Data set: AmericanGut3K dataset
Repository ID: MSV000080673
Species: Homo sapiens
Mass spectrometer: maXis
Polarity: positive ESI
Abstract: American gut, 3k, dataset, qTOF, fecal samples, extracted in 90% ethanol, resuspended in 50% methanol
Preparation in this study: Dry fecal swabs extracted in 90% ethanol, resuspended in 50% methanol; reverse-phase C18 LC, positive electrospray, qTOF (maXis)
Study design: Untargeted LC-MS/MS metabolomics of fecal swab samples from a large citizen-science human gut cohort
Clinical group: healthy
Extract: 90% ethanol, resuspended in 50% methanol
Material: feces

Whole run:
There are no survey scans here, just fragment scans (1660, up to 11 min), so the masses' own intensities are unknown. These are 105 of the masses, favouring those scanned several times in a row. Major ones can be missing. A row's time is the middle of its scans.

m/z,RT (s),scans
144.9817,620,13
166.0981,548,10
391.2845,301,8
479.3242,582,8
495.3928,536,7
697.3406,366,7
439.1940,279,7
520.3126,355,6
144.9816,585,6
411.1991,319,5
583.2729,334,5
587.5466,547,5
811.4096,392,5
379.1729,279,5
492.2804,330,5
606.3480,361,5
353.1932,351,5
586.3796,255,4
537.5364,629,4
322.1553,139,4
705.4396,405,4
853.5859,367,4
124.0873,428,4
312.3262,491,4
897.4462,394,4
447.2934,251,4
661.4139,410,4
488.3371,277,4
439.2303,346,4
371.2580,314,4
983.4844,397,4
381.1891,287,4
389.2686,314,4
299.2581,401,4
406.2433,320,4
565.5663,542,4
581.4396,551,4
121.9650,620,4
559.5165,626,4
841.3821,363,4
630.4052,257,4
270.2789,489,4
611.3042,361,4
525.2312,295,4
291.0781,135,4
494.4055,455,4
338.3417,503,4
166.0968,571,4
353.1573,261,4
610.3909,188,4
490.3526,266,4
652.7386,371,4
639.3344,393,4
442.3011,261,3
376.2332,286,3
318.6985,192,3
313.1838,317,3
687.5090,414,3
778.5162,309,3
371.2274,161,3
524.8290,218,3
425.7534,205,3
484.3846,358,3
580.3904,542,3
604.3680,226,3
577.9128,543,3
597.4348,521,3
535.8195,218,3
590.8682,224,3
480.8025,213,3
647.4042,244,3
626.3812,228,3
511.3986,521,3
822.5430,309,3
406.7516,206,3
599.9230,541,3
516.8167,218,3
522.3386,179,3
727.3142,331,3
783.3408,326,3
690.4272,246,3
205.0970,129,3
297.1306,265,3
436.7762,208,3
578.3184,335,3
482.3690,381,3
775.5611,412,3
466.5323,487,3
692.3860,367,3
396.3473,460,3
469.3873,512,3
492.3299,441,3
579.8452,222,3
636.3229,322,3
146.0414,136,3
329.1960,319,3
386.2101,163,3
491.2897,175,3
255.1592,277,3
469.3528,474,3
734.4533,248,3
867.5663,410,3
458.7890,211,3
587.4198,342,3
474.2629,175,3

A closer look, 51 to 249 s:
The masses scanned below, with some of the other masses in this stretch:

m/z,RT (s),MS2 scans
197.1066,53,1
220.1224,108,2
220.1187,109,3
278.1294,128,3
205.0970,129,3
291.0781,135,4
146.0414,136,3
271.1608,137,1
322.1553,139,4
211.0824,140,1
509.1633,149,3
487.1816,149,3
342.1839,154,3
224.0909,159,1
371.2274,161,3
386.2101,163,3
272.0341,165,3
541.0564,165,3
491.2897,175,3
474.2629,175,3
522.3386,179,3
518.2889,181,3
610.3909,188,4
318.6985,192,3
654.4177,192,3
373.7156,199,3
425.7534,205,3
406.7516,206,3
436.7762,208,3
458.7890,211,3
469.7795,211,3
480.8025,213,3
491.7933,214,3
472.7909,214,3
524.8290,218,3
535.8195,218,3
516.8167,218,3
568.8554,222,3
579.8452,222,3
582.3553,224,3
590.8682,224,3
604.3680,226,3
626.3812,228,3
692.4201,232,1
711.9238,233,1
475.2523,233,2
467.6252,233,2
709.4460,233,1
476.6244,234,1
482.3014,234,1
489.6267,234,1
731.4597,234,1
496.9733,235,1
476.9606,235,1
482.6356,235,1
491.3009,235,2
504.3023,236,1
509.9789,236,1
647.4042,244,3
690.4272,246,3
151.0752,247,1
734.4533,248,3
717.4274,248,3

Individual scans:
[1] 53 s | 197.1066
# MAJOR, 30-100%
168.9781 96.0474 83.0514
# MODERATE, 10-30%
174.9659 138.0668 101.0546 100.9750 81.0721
Ion formula probably C13H13N2+.

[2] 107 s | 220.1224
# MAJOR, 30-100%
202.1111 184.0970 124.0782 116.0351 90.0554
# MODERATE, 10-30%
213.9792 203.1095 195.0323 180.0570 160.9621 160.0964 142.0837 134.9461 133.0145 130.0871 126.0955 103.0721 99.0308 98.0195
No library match. Formula: undetermined. Neutral losses: H2O to 202.1111.

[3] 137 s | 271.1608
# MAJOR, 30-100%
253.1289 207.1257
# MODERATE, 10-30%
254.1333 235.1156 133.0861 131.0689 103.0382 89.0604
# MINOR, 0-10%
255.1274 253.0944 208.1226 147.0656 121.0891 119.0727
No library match. Formula: undetermined. Small ions: 103.0382 C4H7O3+.

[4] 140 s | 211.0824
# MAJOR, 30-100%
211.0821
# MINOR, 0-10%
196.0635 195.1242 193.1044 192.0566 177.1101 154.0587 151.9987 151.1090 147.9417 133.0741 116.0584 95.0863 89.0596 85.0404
Ion formula probably C8H11N4O3+.

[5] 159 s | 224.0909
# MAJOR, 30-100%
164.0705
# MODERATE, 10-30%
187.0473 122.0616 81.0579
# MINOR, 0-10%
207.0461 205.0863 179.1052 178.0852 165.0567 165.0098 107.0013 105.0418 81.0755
C11H14NO4+; most likely C11H13NO4 as [M+H]+. No structure assigned. Estimated probability 0.72.
Peak formulas, by exact mass:
- 164.0705 C9H10NO2+
- 178.0852 C10H12NO2+

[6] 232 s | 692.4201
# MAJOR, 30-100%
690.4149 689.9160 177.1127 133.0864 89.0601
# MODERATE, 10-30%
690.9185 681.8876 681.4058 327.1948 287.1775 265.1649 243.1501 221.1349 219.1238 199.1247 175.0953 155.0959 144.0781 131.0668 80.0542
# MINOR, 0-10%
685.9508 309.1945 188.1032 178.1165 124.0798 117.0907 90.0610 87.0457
Ion formula probably C34H62NO13+. A better scan would help confirm this. Estimated probability 0.70.
Peak formulas, by exact mass:
- 89.0601 C4H9O2+
- 117.0907 C6H13O2+
- 175.0953 C8H15O4+
- 219.1238 C13H17NO2+•
- 265.1649 C12H25O6+
- 287.1775 C22H23+
- 327.1948 C21H27O3+

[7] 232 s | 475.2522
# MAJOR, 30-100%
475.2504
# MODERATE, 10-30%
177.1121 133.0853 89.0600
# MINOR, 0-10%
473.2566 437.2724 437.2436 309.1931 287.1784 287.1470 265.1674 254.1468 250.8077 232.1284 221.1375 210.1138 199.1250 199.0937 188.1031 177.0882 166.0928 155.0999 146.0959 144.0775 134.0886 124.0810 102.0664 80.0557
Ion formula probably C21H40NaO10+. This ion alone may not settle the call. Estimated probability 0.56.
Peak formulas, by exact mass:
- 89.0600 C4H9O2+
- 177.0882 C9H14NaO2+
- 199.0937 C8H16NaO4+
- 221.1375 C10H21O5+
- 475.2504 precursor

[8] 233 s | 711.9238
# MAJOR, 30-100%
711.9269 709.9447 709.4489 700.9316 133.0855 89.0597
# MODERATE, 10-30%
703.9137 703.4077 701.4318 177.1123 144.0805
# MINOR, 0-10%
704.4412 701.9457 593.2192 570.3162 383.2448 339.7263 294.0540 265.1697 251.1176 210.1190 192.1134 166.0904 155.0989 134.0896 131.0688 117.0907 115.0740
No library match. Formula: undetermined. Small ions: 144.0805 C10H10N+, 89.0597 C4H9O2+.

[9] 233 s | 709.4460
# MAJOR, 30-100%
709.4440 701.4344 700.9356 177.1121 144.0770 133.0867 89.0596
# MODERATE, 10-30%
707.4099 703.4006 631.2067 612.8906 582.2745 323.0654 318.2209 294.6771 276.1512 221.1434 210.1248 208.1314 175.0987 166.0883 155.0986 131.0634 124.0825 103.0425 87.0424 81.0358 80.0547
Ion formula probably C34H65N2O13+. This ion alone may not settle the call.

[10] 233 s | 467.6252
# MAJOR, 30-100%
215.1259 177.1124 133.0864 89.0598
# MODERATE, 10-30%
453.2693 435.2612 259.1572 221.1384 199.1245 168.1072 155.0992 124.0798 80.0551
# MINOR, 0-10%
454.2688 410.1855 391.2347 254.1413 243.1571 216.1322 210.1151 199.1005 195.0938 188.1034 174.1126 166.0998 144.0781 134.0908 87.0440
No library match. Formula: undetermined. Small ions: 174.1126 C8H16NO3+, 89.0598 C4H9O2+, 87.0440 C4H7O2+.

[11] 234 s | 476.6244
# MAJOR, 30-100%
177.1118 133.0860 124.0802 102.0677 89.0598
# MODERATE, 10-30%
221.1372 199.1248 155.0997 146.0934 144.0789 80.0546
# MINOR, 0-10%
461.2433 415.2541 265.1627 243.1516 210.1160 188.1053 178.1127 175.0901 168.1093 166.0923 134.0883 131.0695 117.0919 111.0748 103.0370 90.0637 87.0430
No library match. Formula: undetermined. Small ions: 89.0598 C4H9O2+, 87.0430 C4H7O2+.

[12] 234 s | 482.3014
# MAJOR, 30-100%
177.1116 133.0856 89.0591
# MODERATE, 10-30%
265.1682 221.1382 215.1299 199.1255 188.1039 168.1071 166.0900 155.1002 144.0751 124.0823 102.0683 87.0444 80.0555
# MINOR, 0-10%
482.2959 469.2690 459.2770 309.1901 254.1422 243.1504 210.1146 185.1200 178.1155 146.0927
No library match. Formula: undetermined. Small ions: 89.0591 C4H9O2+, 87.0444 C4H7O2+.

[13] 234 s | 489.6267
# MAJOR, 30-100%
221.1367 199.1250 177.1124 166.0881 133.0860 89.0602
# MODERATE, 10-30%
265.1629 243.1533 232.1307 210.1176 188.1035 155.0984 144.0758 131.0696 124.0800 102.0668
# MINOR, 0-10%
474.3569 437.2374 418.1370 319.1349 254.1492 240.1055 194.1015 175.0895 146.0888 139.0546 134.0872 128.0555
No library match. Formula: undetermined. Small ions: 144.0758 C5H10N3O2+, 89.0602 C4H9O2+.

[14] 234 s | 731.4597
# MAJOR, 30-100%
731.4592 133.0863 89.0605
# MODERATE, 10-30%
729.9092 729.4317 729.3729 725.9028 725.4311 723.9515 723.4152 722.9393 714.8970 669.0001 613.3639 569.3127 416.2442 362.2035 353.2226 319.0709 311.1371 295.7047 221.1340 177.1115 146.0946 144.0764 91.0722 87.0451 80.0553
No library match. Formula: undetermined. Small ions: 89.0605 C4H9O2+.

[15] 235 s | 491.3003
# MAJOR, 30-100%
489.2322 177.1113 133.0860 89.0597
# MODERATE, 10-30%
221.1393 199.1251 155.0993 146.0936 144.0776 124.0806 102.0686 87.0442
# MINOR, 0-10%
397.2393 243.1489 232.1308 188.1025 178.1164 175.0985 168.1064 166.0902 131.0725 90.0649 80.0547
Ion formula probably C28H43O7+. A better scan would help confirm this. Estimated probability 0.76.
Peak formulas, by exact mass:
- 87.0442 C4H7O2+

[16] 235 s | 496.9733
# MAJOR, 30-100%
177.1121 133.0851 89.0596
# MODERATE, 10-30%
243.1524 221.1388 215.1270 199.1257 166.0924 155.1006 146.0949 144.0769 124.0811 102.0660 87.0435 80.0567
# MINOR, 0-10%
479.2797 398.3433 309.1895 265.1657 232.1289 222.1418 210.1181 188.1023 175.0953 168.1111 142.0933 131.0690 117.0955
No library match. Formula: undetermined. Small ions: 89.0596 C4H9O2+, 87.0435 C4H7O2+.

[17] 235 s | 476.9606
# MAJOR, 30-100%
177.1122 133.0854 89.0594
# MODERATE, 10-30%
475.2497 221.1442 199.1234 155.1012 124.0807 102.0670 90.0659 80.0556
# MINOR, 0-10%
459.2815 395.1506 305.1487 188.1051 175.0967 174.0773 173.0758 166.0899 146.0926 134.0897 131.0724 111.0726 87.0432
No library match. Formula: undetermined. Small ions: 89.0594 C4H9O2+, 87.0432 C4H7O2+.

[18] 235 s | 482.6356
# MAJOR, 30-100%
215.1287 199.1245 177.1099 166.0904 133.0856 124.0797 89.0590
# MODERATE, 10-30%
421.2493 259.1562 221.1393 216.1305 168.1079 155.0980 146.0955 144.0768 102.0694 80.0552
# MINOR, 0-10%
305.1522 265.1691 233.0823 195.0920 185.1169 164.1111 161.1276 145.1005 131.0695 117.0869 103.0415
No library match. Formula: undetermined. Small ions: 146.0955 C10H12N+, 145.1005 C11H13+, 89.0590 C4H9O2+.

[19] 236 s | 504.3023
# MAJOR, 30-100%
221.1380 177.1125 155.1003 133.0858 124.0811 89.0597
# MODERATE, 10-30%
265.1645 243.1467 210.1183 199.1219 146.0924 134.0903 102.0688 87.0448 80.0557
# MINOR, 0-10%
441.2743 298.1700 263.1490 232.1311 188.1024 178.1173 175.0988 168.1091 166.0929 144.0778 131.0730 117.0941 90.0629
Ion formula probably C21H46NO12+. A better scan would help confirm this. Estimated probability 0.81.
Peak formulas, by exact mass:
- 87.0448 C4H7O2+
- 89.0597 C4H9O2+
- 221.1380 C10H21O5+
- 263.1490 C12H23O6+
- 265.1645 C12H25O6+

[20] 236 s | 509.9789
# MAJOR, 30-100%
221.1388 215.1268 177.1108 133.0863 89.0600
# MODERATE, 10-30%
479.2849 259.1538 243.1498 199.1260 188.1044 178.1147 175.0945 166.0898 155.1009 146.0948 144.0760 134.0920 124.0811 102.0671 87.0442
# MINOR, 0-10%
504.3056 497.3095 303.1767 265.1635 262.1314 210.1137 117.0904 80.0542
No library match. Formula: undetermined. Small ions: 144.0760 C5H10N3O2+, 89.0600 C4H9O2+, 87.0442 C4H7O2+.

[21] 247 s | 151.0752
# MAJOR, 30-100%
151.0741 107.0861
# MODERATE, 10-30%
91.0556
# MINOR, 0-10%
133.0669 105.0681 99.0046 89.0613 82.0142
C9H11O2+; most likely C9H10O2 as [M+H]+. No structure assigned. A better scan would help confirm this. Estimated probability 0.93.
Peak formulas, by exact mass:
- 107.0861 C8H11+
- 151.0741 precursor
Possible structures for C9H10O2 [M+H]+ (probability):
- 0.09 3,4-Dimethylbenzoic acid, Cc1ccc(C(=O)O)cc1C
- 0.05 3,5-dimethylbenzoic acid, Cc1cc(C)cc(C(=O)O)c1
- 0.86 none of these

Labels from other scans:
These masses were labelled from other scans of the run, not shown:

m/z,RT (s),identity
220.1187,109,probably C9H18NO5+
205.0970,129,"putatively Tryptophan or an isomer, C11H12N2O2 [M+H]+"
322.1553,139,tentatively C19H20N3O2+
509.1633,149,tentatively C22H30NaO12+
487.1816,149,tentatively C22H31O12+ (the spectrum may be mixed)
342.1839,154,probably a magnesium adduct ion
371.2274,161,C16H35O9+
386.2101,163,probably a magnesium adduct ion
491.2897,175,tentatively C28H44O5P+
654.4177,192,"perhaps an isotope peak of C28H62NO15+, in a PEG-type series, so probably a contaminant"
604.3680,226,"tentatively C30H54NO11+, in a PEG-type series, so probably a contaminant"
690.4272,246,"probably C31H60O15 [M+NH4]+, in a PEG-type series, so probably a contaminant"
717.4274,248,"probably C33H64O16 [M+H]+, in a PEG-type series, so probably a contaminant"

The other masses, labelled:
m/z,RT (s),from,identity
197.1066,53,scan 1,tentatively C13H13N2+
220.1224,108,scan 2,unlabelled
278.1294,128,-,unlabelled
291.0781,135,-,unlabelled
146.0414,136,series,"likely an ethoxylated polymer, in a series 44.026 Da apart in neutral mass"
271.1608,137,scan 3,unlabelled
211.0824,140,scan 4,tentatively C8H11N4O3+
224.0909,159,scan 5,probably C11H13NO4 [M+H]+
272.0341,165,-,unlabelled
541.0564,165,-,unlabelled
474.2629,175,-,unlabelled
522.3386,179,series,"likely an ethoxylated polymer, in a series 44.026 Da apart in neutral mass"
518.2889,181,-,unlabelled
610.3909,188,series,"likely an ethoxylated polymer, in a series 44.026 Da apart in neutral mass"
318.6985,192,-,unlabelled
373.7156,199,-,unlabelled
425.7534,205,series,"likely an ethoxylated polymer, in a series 44.026 Da apart in neutral mass"
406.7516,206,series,"likely an ethoxylated polymer, in a series 44.026 Da apart in neutral mass"
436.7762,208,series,"likely an ethoxylated polymer, in a series 44.026 Da apart in neutral mass"
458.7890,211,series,"likely an ethoxylated polymer, in a series 44.026 Da apart in neutral mass"
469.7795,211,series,"likely an ethoxylated polymer, in a series 44.026 Da apart in neutral mass"
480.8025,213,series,"likely an ethoxylated polymer, in a series 44.026 Da apart in neutral mass"
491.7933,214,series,"likely an ethoxylated polymer, in a series 44.026 Da apart in neutral mass"
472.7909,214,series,"likely an ethoxylated polymer, in a series 44.026 Da apart in neutral mass"
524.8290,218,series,"likely an ethoxylated polymer, in a series 44.026 Da apart in neutral mass"
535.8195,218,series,"likely an ethoxylated polymer, in a series 44.026 Da apart in neutral mass"
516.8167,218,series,"likely an ethoxylated polymer, in a series 44.026 Da apart in neutral mass"
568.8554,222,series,"likely an ethoxylated polymer, in a series 44.026 Da apart in neutral mass"
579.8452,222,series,"likely an ethoxylated polymer, in a series 44.026 Da apart in neutral mass"
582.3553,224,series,"likely an ethoxylated polymer, in a series 44.026 Da apart in neutral mass"
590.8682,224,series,"likely an ethoxylated polymer, in a series 44.026 Da apart in neutral mass"
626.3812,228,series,"likely an ethoxylated polymer, in a series 44.026 Da apart in neutral mass"
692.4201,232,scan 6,"tentatively C34H62NO13+, in a PEG-type series, so probably a contaminant"
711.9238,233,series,"likely an ethoxylated polymer, in a series 44.026 Da apart in neutral mass"
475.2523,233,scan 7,tentatively C21H40NaO10+
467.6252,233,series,"likely an ethoxylated polymer, in a series 44.026 Da apart in neutral mass"
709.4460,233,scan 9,tentatively C34H65N2O13+
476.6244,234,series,"likely an ethoxylated polymer, in a series 44.026 Da apart in neutral mass"
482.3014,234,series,"likely an ethoxylated polymer, in a series 44.026 Da apart in neutral mass"
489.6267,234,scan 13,unlabelled
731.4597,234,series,"likely an ethoxylated polymer, in a series 44.026 Da apart in neutral mass"
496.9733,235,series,"likely an ethoxylated polymer, in a series 44.026 Da apart in neutral mass"
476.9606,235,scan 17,unlabelled
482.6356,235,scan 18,unlabelled
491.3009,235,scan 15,"tentatively C28H43O7+, in a PEG-type series, so probably a contaminant"
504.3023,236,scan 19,tentatively C21H46NO12+
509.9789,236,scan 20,unlabelled
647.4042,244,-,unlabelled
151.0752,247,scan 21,probably C9H10O2 [M+H]+
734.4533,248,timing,"probably [M+NH4]+ of the molecule that gives 717.4274 (C33H64O16), in a PEG-type series, so probably a contaminant"

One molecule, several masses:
- At 248 s, 2 masses probably come from one molecule, C33H64O16, in a PEG-type series, so probably a contaminant: 717.4274 [M+H]+ and 734.4533 [M+NH4]+.